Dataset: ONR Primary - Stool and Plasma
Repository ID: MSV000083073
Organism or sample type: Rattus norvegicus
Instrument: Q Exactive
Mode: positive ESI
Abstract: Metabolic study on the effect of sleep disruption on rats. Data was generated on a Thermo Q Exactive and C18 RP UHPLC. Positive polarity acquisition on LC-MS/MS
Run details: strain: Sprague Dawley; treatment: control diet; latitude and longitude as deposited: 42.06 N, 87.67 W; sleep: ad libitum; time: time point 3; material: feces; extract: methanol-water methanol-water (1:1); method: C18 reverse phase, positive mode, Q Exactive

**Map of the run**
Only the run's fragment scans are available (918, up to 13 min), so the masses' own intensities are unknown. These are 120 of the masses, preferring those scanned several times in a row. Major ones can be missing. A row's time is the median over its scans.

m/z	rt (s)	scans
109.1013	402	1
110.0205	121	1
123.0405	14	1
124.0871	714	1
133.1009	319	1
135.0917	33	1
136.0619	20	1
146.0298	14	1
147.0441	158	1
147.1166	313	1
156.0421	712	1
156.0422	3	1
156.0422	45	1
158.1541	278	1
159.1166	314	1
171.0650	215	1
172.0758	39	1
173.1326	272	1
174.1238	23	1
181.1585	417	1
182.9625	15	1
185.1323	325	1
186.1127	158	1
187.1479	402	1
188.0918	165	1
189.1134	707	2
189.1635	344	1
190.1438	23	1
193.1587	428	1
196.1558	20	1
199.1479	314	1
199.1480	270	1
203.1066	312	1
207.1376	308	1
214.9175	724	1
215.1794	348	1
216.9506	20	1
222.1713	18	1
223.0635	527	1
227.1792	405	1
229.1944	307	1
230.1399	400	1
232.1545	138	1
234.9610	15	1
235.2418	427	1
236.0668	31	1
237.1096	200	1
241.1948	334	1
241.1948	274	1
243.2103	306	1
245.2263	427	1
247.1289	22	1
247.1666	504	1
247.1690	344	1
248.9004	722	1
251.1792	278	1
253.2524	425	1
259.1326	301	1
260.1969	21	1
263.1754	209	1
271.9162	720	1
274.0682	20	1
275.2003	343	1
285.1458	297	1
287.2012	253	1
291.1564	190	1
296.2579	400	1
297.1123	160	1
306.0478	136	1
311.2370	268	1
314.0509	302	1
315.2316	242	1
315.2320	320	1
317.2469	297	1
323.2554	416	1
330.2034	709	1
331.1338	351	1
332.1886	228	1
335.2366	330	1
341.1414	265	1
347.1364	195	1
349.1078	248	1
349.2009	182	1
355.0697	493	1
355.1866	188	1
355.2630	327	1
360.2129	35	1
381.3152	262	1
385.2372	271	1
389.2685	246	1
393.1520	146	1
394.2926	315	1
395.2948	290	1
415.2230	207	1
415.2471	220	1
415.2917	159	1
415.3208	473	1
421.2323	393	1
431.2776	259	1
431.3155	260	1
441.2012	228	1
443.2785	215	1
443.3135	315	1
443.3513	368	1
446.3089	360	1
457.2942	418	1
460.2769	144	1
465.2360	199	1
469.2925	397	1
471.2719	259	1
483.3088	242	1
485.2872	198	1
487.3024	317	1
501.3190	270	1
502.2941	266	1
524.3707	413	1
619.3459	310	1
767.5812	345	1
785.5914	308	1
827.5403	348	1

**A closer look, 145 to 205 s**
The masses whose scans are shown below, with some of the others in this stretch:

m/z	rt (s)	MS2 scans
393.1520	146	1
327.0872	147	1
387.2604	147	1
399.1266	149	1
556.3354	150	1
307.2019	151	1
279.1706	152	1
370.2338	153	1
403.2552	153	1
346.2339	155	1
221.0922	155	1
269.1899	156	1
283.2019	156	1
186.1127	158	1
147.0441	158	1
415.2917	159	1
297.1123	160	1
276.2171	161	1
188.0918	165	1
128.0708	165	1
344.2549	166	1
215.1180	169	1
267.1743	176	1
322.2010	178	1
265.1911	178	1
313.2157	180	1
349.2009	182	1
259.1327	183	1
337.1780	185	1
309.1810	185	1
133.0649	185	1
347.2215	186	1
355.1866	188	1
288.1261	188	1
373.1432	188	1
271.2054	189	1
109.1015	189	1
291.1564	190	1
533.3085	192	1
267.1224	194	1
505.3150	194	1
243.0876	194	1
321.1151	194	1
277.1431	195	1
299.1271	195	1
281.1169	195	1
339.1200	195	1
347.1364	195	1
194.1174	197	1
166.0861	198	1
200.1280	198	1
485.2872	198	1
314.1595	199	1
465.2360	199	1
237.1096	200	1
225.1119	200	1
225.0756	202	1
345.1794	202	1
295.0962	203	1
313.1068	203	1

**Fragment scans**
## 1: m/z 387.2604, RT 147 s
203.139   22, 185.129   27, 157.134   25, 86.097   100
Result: Ion C18H35N4O5+, likely [M+H]+ of C18H34N4O5; structure open. Likely class: Polypeptides.
Fragment ions:
203.139 = C9H19N2O3+
185.129 = C9H17N2O2+
157.134 = C8H17N2O+
86.097 = C5H12N+
Possible structures for C18H34N4O5 [M+H]+ (probability):
CCC(C)C(N)C(=O)NC(C)C(=O)NC(C)C(=O)NC(C(=O)O)C(C)CC: 0.05
CC(C)CC(N)C(=O)NC(C)C(=O)NC(C)C(=O)NC(CC(C)C)C(=O)O (in silico): 0.04
CC(C)CC(NC(=O)C(C)NC(=O)C(CC(C)C)NC(=O)C(C)N)C(=O)O: 0.04
not listed: 0.87

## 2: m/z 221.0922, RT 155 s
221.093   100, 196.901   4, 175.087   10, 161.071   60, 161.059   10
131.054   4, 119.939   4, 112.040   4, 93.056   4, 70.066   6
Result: Ion C11H13N2O3+, likely [M+H]+ of C11H12N2O3; structure open.
Fragment ions:
221.093 = precursor
175.087 = C10H11N2O+ (CH2O2 lost)
161.071 = C9H9N2O+ (C2H4O2 lost)
161.059 = C10H9O2+ (CH4N2O lost)
112.040 = C5H6NO2+
70.066 = C4H8N+

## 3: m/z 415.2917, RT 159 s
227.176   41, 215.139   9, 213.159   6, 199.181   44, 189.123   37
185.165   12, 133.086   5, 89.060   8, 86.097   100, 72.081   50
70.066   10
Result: Ion C20H39N4O5+, likely [M+H]+ of C20H38N4O5; structure open.
Fragment ions:
227.176 = C12H23N2O2+
215.139 = C10H19N2O3+
213.159 = C11H21N2O2+
199.181 = C11H23N2O+
189.123 = C8H17N2O3+
185.165 = C10H21N2O+
86.097 = C5H12N+
72.081 = C4H10N+
70.066 = C4H8N+

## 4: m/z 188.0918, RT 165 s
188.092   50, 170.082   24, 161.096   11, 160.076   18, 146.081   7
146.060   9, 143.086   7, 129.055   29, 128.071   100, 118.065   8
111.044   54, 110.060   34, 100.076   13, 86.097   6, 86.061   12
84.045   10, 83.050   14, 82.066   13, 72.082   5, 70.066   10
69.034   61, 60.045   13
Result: Ion formula C8H14NO4+; adduct and structure open.
Fragment ions:
188.092 = precursor
170.082 = C8H12NO3+ (H2O lost)
146.081 = C6H12NO3+ (C2H2O lost)
129.055 = C6H9O3+ (C2H5NO lost)
128.071 = C6H10NO2+ (C2H4O2 lost)
111.044 = C6H7O2+ (C2H7NO2 lost)
110.060 = C6H8NO+ (C2H6O3 lost)
100.076 = C5H10NO+ (C3H4O3 lost)
86.097 = C5H12N+
86.061 = C4H8NO+
84.045 = C4H6NO+
83.050 = C5H7O+
82.066 = C5H8N+
72.082 = C4H10N+
70.066 = C4H8N+
69.034 = C4H5O+
60.045 = C2H6NO+

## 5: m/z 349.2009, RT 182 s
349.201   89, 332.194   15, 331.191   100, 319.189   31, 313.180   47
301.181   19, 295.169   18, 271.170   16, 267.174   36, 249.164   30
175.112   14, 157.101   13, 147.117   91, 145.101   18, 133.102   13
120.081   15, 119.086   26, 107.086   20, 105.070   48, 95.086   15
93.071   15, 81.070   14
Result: Precursor ion composition C20H29O5+; no structure assigned.
Fragment ions:
349.201 = precursor
331.191 = C20H27O4+ (H2O lost)
313.180 = C20H25O3+ (2 H2O lost)
301.181 = C19H25O3+ (CH4O2 lost)
295.169 = C20H23O2+ (3 H2O lost)
271.170 = C18H23O2+ (C2H6O3 lost)
267.174 = C19H23O+
249.164 = C19H21+
175.112 = C12H15O+
157.101 = C12H13+
147.117 = C11H15+
145.101 = C11H13+
133.102 = C10H13+
119.086 = C9H11+
107.086 = C8H11+
105.070 = C8H9+
95.086 = C7H11+
93.071 = C7H9+
81.070 = C6H9+

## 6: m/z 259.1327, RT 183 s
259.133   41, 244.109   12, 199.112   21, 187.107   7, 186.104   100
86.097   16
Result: Level 4: C16H19O3+.
Fragment ions:
259.133 = precursor
244.109 = C15H16O3+•
199.112 = C14H15O+ (C2H4O2 lost)
186.104 = C13H14O+•

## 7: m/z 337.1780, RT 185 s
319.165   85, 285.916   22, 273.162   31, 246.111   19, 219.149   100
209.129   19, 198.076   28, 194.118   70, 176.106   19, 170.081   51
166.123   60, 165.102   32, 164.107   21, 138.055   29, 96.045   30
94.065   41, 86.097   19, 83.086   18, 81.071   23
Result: Neutral losses: CH2O2 + H2O to 273.162. By mass alone: 170.081 C8H12NO3+, 166.123 C10H16NO+, 138.055 C7H8NO2+, 96.045 C5H6NO+, 94.065 C6H8N+, 83.086 C6H11+, 81.071 C6H9+.

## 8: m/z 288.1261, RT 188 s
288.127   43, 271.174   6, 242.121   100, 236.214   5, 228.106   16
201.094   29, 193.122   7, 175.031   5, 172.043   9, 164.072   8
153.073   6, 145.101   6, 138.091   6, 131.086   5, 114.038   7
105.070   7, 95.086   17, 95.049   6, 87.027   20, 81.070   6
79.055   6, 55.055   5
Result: Ion formula C13H22NO4S+; adduct and structure open. Likely class: Carboxylic acids and derivatives.
Fragment ions:
288.127 = precursor
242.121 = C12H20NO2S+ (CH2O2 lost)
228.106 = C11H18NO2S+ (C2H4O2 lost)
201.094 = C10H17O2S+ (C3H5NO2 lost)
193.122 = C12H17O2+ (CH5NO2S lost)
172.043 = C7H10NO2S+
164.072 = C9H10NO2+
153.073 = C9H13S+
145.101 = C11H13+
138.091 = C8H12NO+
131.086 = C10H11+
114.038 = C5H8NS+
105.070 = C8H9+
95.086 = C7H11+
95.049 = C6H7O+
87.027 = C4H7S+
81.070 = C6H9+
79.055 = C6H7+
55.055 = C4H7+

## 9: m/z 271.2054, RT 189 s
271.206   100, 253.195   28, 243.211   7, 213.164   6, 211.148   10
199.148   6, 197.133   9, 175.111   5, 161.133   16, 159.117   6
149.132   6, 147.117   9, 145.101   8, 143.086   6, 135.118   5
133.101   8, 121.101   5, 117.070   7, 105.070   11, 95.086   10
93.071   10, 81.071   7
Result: Ion formula C19H27O+; adduct and structure open. Likely class: Steroids and steroid derivatives.
Fragment ions:
271.206 = precursor
253.195 = C19H25+ (H2O lost)
243.211 = C18H27+ (CO lost)
213.164 = C16H21+ (C3H6O lost)
211.148 = C16H19+ (C3H8O lost)
199.148 = C15H19+ (C4H8O lost)
197.133 = C15H17+ (C4H10O lost)
175.111 = C12H15O+ (C7H12 lost)
161.133 = C12H17+
159.117 = C12H15+
149.132 = C11H17+
147.117 = C11H15+
145.101 = C11H13+
143.086 = C11H11+
135.118 = C10H15+
133.101 = C10H13+
121.101 = C9H13+
117.070 = C9H9+
105.070 = C8H9+
95.086 = C7H11+
93.071 = C7H9+
81.071 = C6H9+

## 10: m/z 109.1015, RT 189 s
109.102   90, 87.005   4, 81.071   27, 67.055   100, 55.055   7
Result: Ion formula C8H13+; adduct and structure open.
Fragment ions:
109.102 = precursor
81.071 = C6H9+ (C2H4 lost)
67.055 = C5H7+ (C3H6 lost)
55.055 = C4H7+ (C4H6 lost)

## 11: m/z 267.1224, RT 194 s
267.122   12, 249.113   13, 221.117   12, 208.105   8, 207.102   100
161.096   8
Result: Ion formula C14H19O5+; adduct and structure open.
Fragment ions:
267.122 = precursor
249.113 = C14H17O4+ (H2O lost)
221.117 = C13H17O3+ (CH2O2 lost)
207.102 = C12H15O3+ (C2H4O2 lost)
161.096 = C11H13O+

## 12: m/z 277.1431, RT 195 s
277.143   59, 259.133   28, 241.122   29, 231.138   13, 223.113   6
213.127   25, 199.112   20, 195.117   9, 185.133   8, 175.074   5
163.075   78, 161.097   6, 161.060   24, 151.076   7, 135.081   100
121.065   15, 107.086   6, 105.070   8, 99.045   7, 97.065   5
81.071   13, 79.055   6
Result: Ion formula C16H21O4+; adduct and structure open.
Fragment ions:
277.143 = precursor
259.133 = C16H19O3+ (H2O lost)
241.122 = C16H17O2+ (2 H2O lost)
231.138 = C15H19O2+ (CH2O2 lost)
213.127 = C15H17O+ (CH2O2 + H2O lost)
199.112 = C14H15O+ (C2H6O3 lost)
195.117 = C15H15+
185.133 = C14H17+ (C2H4O4 lost)
163.075 = C10H11O2+
161.097 = C11H13O+
161.060 = C10H9O2+
151.076 = C9H11O2+
135.081 = C9H11O+
121.065 = C8H9O+
107.086 = C8H11+
105.070 = C8H9+
99.045 = C5H7O2+
97.065 = C6H9O+
81.071 = C6H9+
79.055 = C6H7+

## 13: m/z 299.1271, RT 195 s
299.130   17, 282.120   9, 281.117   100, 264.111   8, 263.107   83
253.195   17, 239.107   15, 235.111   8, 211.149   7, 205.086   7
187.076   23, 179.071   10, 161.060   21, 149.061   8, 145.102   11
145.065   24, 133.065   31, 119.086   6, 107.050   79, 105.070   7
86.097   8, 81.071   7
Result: Level 3: C18H18O4 | [M+H]+ | Enterolactone or isomer | O=C1OCC(Cc2cccc(O)c2)C1Cc1cccc(O)c1. Compound class: Lignans, neolignans and related compounds / Furanoid lignans.
Fragment ions:
299.130 = precursor
281.117 = C18H17O3+ (H2O lost)
263.107 = C18H15O2+ (2 H2O lost)
239.107 = C16H15O2+ (C2H4O2 lost)
235.111 = C17H15O+ (CH2O2 + H2O lost)
205.086 = C12H13O3+ (C6H6O lost)
187.076 = C12H11O2+
179.071 = C10H11O3+
161.060 = C10H9O2+
149.061 = C9H9O2+
145.065 = C10H9O+
133.065 = C9H9O+
107.050 = C7H7O+

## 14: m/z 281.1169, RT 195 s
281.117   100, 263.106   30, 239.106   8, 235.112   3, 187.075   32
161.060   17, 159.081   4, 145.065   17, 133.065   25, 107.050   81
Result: Comes out with scan 13, and together they fit one molecule, C18H18O4, as [M+H]+ there and [M+H-H2O]+ here. That would make the ion C18H17O3+.
Fragment ions:
281.117 = precursor
263.106 = C18H15O2+ (H2O lost)
239.106 = C16H15O2+ (C2H2O lost)
235.112 = C17H15O+ (CH2O2 lost)
187.075 = C12H11O2+ (C6H6O lost)
161.060 = C10H9O2+
159.081 = C11H11O+
145.065 = C10H9O+
133.065 = C9H9O+
107.050 = C7H7O+

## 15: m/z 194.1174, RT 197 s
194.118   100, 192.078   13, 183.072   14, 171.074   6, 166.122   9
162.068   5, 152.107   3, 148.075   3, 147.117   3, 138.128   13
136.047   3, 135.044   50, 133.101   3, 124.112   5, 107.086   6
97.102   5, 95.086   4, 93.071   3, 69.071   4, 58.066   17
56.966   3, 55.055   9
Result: Ion formula C11H16NO2+; adduct and structure open.
Fragment ions:
194.118 = precursor
166.122 = C10H16NO+ (CO lost)
152.107 = C9H14NO+ (C2H2O lost)
148.075 = C9H10NO+ (C2H6O lost)
138.128 = C9H16N+ (C2O2 lost)
135.044 = C8H7O2+ (C3H9N lost)
133.101 = C10H13+ (CH3NO2 lost)
124.112 = C8H14N+ (C3H2O2 lost)
107.086 = C8H11+ (C3H5NO2 lost)
97.102 = C7H13+ (C4H3NO2 lost)
95.086 = C7H11+ (C4H5NO2 lost)
93.071 = C7H9+
69.071 = C5H9+
58.066 = C3H8N+
55.055 = C4H7+

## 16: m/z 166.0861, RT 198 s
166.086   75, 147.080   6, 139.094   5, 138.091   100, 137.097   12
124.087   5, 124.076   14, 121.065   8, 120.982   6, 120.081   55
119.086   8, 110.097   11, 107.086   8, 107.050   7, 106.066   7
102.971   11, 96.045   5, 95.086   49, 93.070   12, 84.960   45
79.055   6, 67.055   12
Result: Ion formula C9H12NO2+; adduct and structure open.
Fragment ions:
166.086 = precursor
138.091 = C8H12NO+ (CO lost)
124.076 = C7H10NO+ (C2H2O lost)
121.065 = C8H9O+ (CH3NO lost)
120.081 = C8H10N+ (CH2O2 lost)
110.097 = C7H12N+ (C2O2 lost)
107.086 = C8H11+ (CHNO2 lost)
107.050 = C7H7O+ (C2H5NO lost)
106.066 = C7H8N+ (C2H4O2 lost)
96.045 = C5H6NO+ (C4H6O lost)
95.086 = C7H11+ (C2HNO2 lost)
93.070 = C7H9+ (C2H3NO2 lost)
79.055 = C6H7+ (C3H5NO2 lost)
67.055 = C5H7+ (C4H5NO2 lost)

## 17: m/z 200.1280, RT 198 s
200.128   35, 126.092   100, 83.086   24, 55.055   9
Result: Ion C10H18NO3+, likely [M+H]+ of C10H17NO3; structure open.
Fragment ions:
200.128 = precursor
126.092 = C7H12NO+ (C3H6O2 lost)
83.086 = C6H11+
55.055 = C4H7+

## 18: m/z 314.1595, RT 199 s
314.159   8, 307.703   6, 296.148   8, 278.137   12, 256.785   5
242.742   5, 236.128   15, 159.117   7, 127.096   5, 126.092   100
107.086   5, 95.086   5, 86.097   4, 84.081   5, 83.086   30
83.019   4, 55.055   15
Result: Ion formula C15H24NO6+; adduct and structure open. Likely class: Carboxylic acids and derivatives.
Fragment ions:
314.159 = precursor
236.128 = C13H18NO3+ (C2H6O3 lost)
159.117 = C12H15+
126.092 = C7H12NO+
107.086 = C8H11+
95.086 = C7H11+
86.097 = C5H12N+
84.081 = C5H10N+
83.086 = C6H11+
55.055 = C4H7+

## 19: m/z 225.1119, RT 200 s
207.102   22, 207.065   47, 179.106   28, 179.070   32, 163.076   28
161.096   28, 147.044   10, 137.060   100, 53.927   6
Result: Ion C12H17O4+, likely [M+H]+ of C12H16O4; structure open.
Fragment ions:
207.102 = C12H15O3+ (H2O lost)
179.106 = C11H15O2+ (CH2O2 lost)
179.070 = C10H11O3+ (C2H6O lost)
163.076 = C10H11O2+ (C2H6O2 lost)
161.096 = C11H13O+ (CH2O2 + H2O lost)
147.044 = C9H7O2+
137.060 = C8H9O2+ (C4H8O2 lost)

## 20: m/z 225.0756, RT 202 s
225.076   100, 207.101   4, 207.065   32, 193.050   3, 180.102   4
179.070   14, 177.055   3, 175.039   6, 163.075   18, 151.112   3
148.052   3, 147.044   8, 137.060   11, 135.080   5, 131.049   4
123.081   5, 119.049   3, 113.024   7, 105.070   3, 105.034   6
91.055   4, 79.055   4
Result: Ion C11H13O5+, likely [M+H]+ of C11H12O5; structure open.
Fragment ions:
225.076 = precursor
207.065 = C11H11O4+ (H2O lost)
193.050 = C10H9O4+ (CH4O lost)
179.070 = C10H11O3+ (CH2O2 lost)
177.055 = C10H9O3+ (CH4O2 lost)
175.039 = C10H7O3+
163.075 = C10H11O2+ (CH2O3 lost)
147.044 = C9H7O2+ (C2H6O3 lost)
137.060 = C8H9O2+ (C3H4O3 lost)
135.080 = C9H11O+ (C2H2O4 lost)
131.049 = C9H7O+ (C2H6O4 lost)
123.081 = C8H11O+
119.049 = C8H7O+
113.024 = C5H5O3+
105.070 = C8H9+
105.034 = C7H5O+
91.055 = C7H7+
79.055 = C6H7+
Possible structures for C11H12O5 [M+H]+ (probability):
Multiforisin A, CC=Cc1oc(=O)c(CO)c(OC)c1C=O: 0.27
Erinaceolactone F, COc1cc2c(c(O)c1CCO)COC2=O: 0.13
not listed: 0.60

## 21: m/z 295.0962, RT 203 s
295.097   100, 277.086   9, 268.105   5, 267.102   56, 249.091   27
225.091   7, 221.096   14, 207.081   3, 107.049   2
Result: Ion formula C18H15O4+; adduct and structure open.
Fragment ions:
295.097 = precursor
277.086 = C18H13O3+ (H2O lost)
267.102 = C17H15O3+ (CO lost)
249.091 = C17H13O2+ (CH2O2 lost)
225.091 = C15H13O2+ (C3H2O2 lost)
221.096 = C16H13O+ (C2H2O3 lost)
207.081 = C15H11O+ (C3H4O3 lost)
107.049 = C7H7O+

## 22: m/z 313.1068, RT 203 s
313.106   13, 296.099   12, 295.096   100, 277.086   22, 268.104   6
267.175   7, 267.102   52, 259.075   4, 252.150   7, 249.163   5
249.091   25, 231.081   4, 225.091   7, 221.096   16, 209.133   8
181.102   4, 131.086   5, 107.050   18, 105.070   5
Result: Ion formula C18H17O5+; adduct and structure open.
Fragment ions:
313.106 = precursor
295.096 = C18H15O4+ (H2O lost)
277.086 = C18H13O3+ (2 H2O lost)
267.102 = C17H15O3+ (CH2O2 lost)
259.075 = C18H11O2+ (3 H2O lost)
249.091 = C17H13O2+ (CH2O2 + H2O lost)
231.081 = C17H11O+
225.091 = C15H13O2+ (C3H4O3 lost)
221.096 = C16H13O+ (C2H4O4 lost)
181.102 = C14H13+
131.086 = C10H11+
107.050 = C7H7O+
105.070 = C8H9+

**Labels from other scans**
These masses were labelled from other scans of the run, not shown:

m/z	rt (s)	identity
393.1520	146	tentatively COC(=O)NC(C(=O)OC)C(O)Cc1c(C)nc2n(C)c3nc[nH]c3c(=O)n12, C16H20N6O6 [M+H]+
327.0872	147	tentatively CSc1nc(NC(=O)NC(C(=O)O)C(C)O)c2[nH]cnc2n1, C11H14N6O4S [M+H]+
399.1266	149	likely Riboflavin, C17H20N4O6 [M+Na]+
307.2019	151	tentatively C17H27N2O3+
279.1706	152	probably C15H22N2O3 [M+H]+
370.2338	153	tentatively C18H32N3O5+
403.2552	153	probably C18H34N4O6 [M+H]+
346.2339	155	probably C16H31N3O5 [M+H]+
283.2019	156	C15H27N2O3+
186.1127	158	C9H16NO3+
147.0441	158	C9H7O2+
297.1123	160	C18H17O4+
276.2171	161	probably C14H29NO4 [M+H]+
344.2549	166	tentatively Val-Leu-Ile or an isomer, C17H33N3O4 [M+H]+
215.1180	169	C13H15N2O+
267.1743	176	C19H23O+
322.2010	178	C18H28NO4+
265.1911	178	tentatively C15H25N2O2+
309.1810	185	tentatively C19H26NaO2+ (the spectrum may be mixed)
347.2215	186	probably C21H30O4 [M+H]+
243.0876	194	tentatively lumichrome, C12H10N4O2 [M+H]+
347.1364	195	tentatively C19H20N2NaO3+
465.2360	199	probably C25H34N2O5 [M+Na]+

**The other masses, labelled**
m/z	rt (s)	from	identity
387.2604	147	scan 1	probably C18H34N4O5 [M+H]+
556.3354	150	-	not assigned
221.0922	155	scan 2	probably C11H12N2O3 [M+H]+
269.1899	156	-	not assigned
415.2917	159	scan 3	probably C20H38N4O5 [M+H]+
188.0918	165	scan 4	C8H14NO4+
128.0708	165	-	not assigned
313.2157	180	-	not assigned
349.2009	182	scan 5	C20H29O5+
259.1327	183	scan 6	C16H19O3+
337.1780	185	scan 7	not assigned
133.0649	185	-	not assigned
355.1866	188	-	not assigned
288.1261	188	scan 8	C13H22NO4S+
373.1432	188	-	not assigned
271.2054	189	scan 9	C19H27O+
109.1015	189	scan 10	C8H13+
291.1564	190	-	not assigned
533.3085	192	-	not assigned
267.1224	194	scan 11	C14H19O5+
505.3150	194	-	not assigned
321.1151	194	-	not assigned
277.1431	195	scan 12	C16H21O4+
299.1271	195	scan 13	tentatively Enterolactone or an isomer, C18H18O4 [M+H]+
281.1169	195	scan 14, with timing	probably [M+H-H2O]+ of the molecule that gives 299.1271 (tentatively Enterolactone or an isomer)
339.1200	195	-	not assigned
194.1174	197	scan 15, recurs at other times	C11H16NO2+ (perhaps background, or a peak's tail)
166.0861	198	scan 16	C9H12NO2+
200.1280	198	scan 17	probably C10H17NO3 [M+H]+
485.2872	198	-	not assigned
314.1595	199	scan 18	C15H24NO6+
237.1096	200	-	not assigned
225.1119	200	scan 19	probably C12H16O4 [M+H]+
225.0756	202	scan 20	probably C11H12O5 [M+H]+
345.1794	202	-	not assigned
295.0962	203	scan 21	C18H15O4+
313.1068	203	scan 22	C18H17O5+

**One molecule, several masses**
- At 195 s, 2 masses probably come from one molecule, tentatively Enterolactone or an isomer (C18H18O4): 299.1271 [M+H]+ and 281.1169 [M+H-H2O]+.